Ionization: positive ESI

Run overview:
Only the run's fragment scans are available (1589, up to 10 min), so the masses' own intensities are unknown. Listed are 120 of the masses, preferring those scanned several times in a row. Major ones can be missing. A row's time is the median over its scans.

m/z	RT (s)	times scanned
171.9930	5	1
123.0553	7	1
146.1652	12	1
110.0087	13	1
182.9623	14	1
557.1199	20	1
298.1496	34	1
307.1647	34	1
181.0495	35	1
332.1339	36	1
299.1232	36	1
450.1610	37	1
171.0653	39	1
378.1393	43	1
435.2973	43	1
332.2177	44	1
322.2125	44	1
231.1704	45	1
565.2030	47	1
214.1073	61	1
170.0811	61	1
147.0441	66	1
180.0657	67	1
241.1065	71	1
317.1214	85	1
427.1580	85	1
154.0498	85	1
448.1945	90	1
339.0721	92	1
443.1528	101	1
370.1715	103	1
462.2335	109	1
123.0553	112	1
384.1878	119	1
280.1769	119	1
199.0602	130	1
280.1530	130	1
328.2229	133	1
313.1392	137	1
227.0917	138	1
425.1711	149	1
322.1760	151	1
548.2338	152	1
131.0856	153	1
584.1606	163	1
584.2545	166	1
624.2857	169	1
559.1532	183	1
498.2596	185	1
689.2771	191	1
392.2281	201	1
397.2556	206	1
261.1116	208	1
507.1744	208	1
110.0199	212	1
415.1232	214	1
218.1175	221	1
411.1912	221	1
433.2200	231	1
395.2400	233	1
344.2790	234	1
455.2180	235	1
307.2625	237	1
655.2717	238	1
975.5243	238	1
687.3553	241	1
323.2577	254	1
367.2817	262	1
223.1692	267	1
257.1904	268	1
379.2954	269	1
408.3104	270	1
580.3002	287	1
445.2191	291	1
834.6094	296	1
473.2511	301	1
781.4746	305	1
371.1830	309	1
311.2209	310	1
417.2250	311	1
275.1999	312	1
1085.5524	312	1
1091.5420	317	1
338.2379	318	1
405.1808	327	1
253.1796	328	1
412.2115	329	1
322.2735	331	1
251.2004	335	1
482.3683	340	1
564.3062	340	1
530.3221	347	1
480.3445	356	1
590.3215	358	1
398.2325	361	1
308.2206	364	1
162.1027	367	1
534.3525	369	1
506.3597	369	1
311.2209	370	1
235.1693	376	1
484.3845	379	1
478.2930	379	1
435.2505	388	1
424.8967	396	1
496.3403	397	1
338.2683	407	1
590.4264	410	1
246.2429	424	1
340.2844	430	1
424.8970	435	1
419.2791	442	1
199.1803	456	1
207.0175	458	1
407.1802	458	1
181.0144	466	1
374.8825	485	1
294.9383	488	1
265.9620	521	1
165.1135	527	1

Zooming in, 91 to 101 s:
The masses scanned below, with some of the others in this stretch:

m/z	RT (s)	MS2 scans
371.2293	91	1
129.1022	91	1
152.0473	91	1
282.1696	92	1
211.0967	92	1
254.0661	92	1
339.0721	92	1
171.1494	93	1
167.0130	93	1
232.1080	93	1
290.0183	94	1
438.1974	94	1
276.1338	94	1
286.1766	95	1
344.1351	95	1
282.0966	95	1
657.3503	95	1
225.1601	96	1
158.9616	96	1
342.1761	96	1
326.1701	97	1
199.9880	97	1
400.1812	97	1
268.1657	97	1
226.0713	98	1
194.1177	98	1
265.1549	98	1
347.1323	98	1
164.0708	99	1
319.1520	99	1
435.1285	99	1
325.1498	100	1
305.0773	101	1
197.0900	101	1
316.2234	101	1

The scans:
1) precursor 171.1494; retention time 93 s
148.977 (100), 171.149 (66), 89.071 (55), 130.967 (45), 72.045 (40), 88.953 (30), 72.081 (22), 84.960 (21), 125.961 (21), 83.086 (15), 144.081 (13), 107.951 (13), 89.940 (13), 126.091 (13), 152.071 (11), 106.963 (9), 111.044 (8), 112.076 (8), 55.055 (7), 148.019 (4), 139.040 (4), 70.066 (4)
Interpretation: Neutral losses: C2H7N to 126.091. Tentative composition C9H19N2O+. Much of the strong signal is not assigned to this ion.

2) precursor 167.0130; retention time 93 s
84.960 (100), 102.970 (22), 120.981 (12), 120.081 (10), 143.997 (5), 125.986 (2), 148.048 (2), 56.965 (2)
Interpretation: Likely calcium adduct ion: CaC5H7N2O2+.

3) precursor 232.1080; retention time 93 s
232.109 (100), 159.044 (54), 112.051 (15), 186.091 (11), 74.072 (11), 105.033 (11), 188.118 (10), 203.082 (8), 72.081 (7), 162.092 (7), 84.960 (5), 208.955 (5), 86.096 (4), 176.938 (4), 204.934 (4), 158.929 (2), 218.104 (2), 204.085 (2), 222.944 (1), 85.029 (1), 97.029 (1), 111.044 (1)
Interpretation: C12H14N3O2+; most likely C12H13N3O2 as [M+H]+. No structure assigned.

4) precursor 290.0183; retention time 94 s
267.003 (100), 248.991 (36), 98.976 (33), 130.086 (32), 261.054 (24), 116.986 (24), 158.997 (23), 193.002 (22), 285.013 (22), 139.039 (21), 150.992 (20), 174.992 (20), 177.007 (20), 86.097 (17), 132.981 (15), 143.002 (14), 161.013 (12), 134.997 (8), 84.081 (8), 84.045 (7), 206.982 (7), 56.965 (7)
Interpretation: Likely metal adduct ion.

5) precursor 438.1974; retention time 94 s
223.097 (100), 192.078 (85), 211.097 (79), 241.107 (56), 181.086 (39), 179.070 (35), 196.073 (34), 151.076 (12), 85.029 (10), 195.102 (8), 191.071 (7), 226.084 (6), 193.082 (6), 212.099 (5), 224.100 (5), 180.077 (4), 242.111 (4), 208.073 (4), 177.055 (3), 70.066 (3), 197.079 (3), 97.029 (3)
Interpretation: C18H32NO11+; most likely C18H28O11 as [M+NH4]+. No structure assigned.

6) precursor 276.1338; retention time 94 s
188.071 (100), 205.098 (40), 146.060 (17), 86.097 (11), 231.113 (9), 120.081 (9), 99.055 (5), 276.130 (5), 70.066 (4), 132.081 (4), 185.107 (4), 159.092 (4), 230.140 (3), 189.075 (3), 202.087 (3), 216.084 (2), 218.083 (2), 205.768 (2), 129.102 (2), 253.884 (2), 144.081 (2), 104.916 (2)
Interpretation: [M+H]+ of C14H17N3O3; probably Alanyl-tryptophan, CC(N)C(=O)NC(Cc1c[nH]c2ccccc12)C(=O)O or a near isomer. Likely class: Carboxylic acids and derivatives.

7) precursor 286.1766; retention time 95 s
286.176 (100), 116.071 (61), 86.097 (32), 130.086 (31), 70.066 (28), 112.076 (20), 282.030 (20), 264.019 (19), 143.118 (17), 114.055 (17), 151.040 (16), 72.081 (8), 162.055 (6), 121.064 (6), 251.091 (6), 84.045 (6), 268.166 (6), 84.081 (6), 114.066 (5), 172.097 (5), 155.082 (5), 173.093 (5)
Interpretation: C13H24N3O4+; most likely C13H23N3O4 as [M+H]+. No structure assigned. Likely class: Carboxylic acids and derivatives.
Possible structures for C13H23N3O4 [M+H]+ (probability): CC(C)CC(N)C(=O)NCC(=O)N1CCCC1C(=O)O: 21%; Ile-Gly-Pro, CCC(C)C(N)C(=O)NCC(=O)N1CCCC1C(=O)O: 14%; Gly-Leu-Pro, CC(C)CC(NC(=O)CN)C(=O)N1CCCC1C(=O)O: 10%; Gly-Ile-Pro, CCC(C)C(NC(=O)CN)C(=O)N1CCCC1C(=O)O: 5%; Val-Ala-Pro, CC(NC(=O)C(N)C(C)C)C(=O)N1CCCC1C(=O)O: 5%; other: 45%

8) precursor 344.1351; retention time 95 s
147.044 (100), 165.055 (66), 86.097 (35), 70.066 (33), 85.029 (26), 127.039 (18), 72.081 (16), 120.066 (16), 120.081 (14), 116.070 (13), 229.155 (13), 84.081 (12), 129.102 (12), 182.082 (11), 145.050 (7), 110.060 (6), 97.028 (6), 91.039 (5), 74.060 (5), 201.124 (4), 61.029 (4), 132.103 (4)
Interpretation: The ion is C15H22NO8+.

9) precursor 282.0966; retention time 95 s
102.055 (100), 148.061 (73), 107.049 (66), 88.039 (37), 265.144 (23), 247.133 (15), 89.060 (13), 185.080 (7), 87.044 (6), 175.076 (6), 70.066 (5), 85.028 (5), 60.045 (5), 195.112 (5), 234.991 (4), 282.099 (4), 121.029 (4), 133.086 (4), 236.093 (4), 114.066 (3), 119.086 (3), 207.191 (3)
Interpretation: C13H16NO6+; most likely C13H15NO6 as [M+H]+. No structure assigned. Likely class: Carboxylic acids and derivatives.

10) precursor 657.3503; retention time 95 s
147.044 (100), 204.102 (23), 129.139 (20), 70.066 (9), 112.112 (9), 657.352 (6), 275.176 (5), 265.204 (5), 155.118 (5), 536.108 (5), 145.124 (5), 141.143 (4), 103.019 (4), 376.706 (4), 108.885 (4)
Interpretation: By mass alone: 155.118 C8H15N2O+, 129.139 C7H17N2+, 112.112 C7H14N+, 70.066 C4H8N+. Candidate ion formulas, none certain: C32H54N2O10P+, score 0.10.

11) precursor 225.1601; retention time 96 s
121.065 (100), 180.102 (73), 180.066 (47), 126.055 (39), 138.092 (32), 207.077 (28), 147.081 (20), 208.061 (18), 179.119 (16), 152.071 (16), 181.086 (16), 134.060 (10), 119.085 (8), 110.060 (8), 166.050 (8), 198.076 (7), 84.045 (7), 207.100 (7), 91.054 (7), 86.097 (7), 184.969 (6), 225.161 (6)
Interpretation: The ion is C12H21N2O2+.
Possible structures for C12H17NO2 [M+NH4]+ (probability): C4 0 N-Acyl Tyramine, CCCC(=O)NCCc1ccc(O)cc1: 10%; other: 90%

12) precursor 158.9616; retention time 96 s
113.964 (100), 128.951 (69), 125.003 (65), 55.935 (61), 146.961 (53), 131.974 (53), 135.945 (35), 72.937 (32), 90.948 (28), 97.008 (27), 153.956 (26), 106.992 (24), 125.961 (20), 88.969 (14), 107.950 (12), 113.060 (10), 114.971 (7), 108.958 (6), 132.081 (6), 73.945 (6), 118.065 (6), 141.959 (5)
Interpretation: Likely salt cluster ion.

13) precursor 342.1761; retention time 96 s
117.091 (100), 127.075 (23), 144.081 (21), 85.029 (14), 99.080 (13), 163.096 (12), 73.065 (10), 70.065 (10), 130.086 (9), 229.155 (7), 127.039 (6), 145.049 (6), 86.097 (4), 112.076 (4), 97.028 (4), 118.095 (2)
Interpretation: The ion is C13H28NO9+. Likely class: Fatty Acyls.

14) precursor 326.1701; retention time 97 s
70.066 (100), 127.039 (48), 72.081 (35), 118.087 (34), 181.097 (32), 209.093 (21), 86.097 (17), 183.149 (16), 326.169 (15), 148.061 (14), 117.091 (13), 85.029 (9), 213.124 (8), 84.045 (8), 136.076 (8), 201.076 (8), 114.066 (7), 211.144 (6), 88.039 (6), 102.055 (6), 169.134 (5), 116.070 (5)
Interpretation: The ion is C15H24N3O5+.

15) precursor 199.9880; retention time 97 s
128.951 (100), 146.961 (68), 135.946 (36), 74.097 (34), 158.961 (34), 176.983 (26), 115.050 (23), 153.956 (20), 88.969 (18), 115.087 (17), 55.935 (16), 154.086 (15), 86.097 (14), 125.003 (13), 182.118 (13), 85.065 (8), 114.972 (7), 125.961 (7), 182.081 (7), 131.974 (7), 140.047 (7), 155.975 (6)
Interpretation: Likely inorganic or metal-containing ion.

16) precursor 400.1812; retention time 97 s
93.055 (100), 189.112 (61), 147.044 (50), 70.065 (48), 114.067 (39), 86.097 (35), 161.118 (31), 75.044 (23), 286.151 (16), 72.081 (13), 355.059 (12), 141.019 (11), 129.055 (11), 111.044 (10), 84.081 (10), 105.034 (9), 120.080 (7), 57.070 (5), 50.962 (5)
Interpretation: By mass alone: 161.118 C8H17O3+, 93.055 C3H9O3+, 86.097 C5H12N+, 75.044 C3H7O2+, 70.065 C4H8N+. Often a marker: 86.097 (leucine or isoleucine immonium), 70.065 (proline immonium); isomers are possible.

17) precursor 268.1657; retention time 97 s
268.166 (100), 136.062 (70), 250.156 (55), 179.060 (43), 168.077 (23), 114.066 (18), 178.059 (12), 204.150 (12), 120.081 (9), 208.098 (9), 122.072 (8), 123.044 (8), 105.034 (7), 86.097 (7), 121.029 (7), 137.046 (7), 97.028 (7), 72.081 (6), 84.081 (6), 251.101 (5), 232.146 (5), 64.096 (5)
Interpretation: Neutral losses: H2O to 250.156, CH2O2 + H2O to 204.150. Tentative composition C13H22N3O3+. Another ion of the same compound would help confirm this.

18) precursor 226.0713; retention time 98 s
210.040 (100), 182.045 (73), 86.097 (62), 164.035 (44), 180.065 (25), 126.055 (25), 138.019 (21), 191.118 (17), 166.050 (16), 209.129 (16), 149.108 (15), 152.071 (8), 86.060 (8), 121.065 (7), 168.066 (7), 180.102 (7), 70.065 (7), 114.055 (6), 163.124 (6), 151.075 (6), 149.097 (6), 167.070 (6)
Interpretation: C10H12NO5+; most likely C10H11NO5 as [M+H]+. No structure assigned.

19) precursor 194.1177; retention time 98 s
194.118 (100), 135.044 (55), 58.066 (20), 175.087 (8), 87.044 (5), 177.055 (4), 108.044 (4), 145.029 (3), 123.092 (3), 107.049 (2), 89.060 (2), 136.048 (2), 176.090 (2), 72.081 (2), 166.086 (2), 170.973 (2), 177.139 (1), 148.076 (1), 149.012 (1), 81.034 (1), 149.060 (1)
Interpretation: Neutral losses: C3H9N to 135.044. Tentatively (4-carboxyphenyl)methyl-trimethylazanium, C[N+](C)(C)Cc1ccc(C(=O)O)cc1 (C11H16NO2, [M]+).
Possible structures for C11H16NO2 [M]+ (probability): (4-carboxyphenyl)methyl-trimethylazanium, C[N+](C)(C)Cc1ccc(C(=O)O)cc1: 54%; (3-carboxyphenyl)methyl-trimethylazanium, C[N+](C)(C)Cc1cccc(C(=O)O)c1: 6%; other: 40%

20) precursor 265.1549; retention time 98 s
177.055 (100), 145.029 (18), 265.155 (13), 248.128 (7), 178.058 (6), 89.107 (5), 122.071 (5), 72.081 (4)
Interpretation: Neutral formula C14H20N2O3 ([M+H]+); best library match Feruloylputrescine, SMILES COc1cc(C=CC(=O)NCCCCN)ccc1O. (Phenylpropanoids and polyketides / Cinnamic acids and derivatives)

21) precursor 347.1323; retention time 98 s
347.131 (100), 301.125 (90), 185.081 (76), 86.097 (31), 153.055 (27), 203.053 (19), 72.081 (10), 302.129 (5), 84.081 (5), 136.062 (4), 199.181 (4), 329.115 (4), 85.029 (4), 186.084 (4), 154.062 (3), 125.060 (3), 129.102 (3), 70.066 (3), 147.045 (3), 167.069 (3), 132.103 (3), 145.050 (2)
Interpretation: Neutral losses: C6H10O5 to 185.081. By mass alone: 153.055 C8H9O3+, 86.097 C5H12N+, 84.081 C5H10N+, 72.081 C4H10N+. Often a marker: 86.097 (leucine or isoleucine immonium); isomers are possible.

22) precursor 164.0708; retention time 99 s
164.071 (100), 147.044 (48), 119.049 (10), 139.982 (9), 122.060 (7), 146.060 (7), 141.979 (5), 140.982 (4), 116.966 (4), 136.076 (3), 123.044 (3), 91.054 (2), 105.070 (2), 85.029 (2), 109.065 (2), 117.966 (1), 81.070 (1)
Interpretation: The ion is C9H10NO2+.
Possible structures for C9H9NO2 [M+H]+ (probability): 3-(4-hydroxyphenyl)prop-2-enamide, NC(=O)C=Cc1ccc(O)cc1: 20%; other: 80%

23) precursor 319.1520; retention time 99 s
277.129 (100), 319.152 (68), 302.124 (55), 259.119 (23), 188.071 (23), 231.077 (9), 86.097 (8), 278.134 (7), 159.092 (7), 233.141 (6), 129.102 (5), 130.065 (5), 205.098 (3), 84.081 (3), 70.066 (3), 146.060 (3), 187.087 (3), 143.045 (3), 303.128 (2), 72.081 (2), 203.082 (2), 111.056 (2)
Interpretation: Tentative composition C14H19N6O3+. This scan alone may not settle the call.

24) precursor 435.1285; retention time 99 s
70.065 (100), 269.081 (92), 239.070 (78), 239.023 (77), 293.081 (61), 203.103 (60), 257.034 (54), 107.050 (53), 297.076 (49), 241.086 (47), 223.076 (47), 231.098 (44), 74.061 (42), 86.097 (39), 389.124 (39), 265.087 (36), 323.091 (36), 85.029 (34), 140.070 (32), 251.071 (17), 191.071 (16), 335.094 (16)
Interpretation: Neutral losses: CH2O2 to 389.124. By mass alone: 107.050 C7H7O+, 86.097 C5H12N+, 85.029 C4H5O2+, 74.061 C3H8NO+, 70.065 C4H8N+. Often a marker: 86.097 (leucine or isoleucine immonium), 70.065 (proline immonium); isomers are possible.

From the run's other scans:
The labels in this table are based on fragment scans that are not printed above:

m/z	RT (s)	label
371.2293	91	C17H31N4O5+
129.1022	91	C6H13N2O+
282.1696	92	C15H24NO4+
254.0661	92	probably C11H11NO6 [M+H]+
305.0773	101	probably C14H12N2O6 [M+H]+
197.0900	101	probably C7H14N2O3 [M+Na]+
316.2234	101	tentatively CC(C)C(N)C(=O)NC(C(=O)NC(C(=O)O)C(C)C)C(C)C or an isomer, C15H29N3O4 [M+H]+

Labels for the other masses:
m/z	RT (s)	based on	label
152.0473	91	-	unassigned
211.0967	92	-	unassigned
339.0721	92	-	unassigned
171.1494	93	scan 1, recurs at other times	tentatively C9H19N2O+ (the spectrum may be mixed) (perhaps background, or a peak's tail)
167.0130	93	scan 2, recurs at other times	probably a calcium adduct ion (perhaps background, or a peak's tail)
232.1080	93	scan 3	probably C12H13N3O2 [M+H]+
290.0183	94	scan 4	probably a metal adduct ion
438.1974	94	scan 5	probably C18H28O11 [M+NH4]+
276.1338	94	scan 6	likely Alanyl-tryptophan or an isomer, C14H17N3O3 [M+H]+
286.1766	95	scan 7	probably C13H23N3O4 [M+H]+
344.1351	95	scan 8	C15H22NO8+
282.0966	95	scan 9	probably C13H15NO6 [M+H]+
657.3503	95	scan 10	unassigned
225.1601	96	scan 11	C12H21N2O2+
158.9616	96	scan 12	probably a salt cluster ion
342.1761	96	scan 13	C13H28NO9+
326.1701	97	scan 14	C15H24N3O5+
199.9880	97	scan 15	probably an inorganic or metal-containing ion
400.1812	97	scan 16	unassigned
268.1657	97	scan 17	tentatively C13H22N3O3+
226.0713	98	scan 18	probably C10H11NO5 [M+H]+
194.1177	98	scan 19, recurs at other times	tentatively (4-carboxyphenyl)methyl-trimethylazanium, C11H16NO2 [M]+, usually a lab contaminant (perhaps background, or a peak's tail)
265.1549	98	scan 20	putatively Feruloylputrescine, C14H20N2O3 [M+H]+
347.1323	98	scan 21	unassigned
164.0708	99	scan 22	C9H10NO2+
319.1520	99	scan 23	tentatively C14H19N6O3+
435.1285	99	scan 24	unassigned
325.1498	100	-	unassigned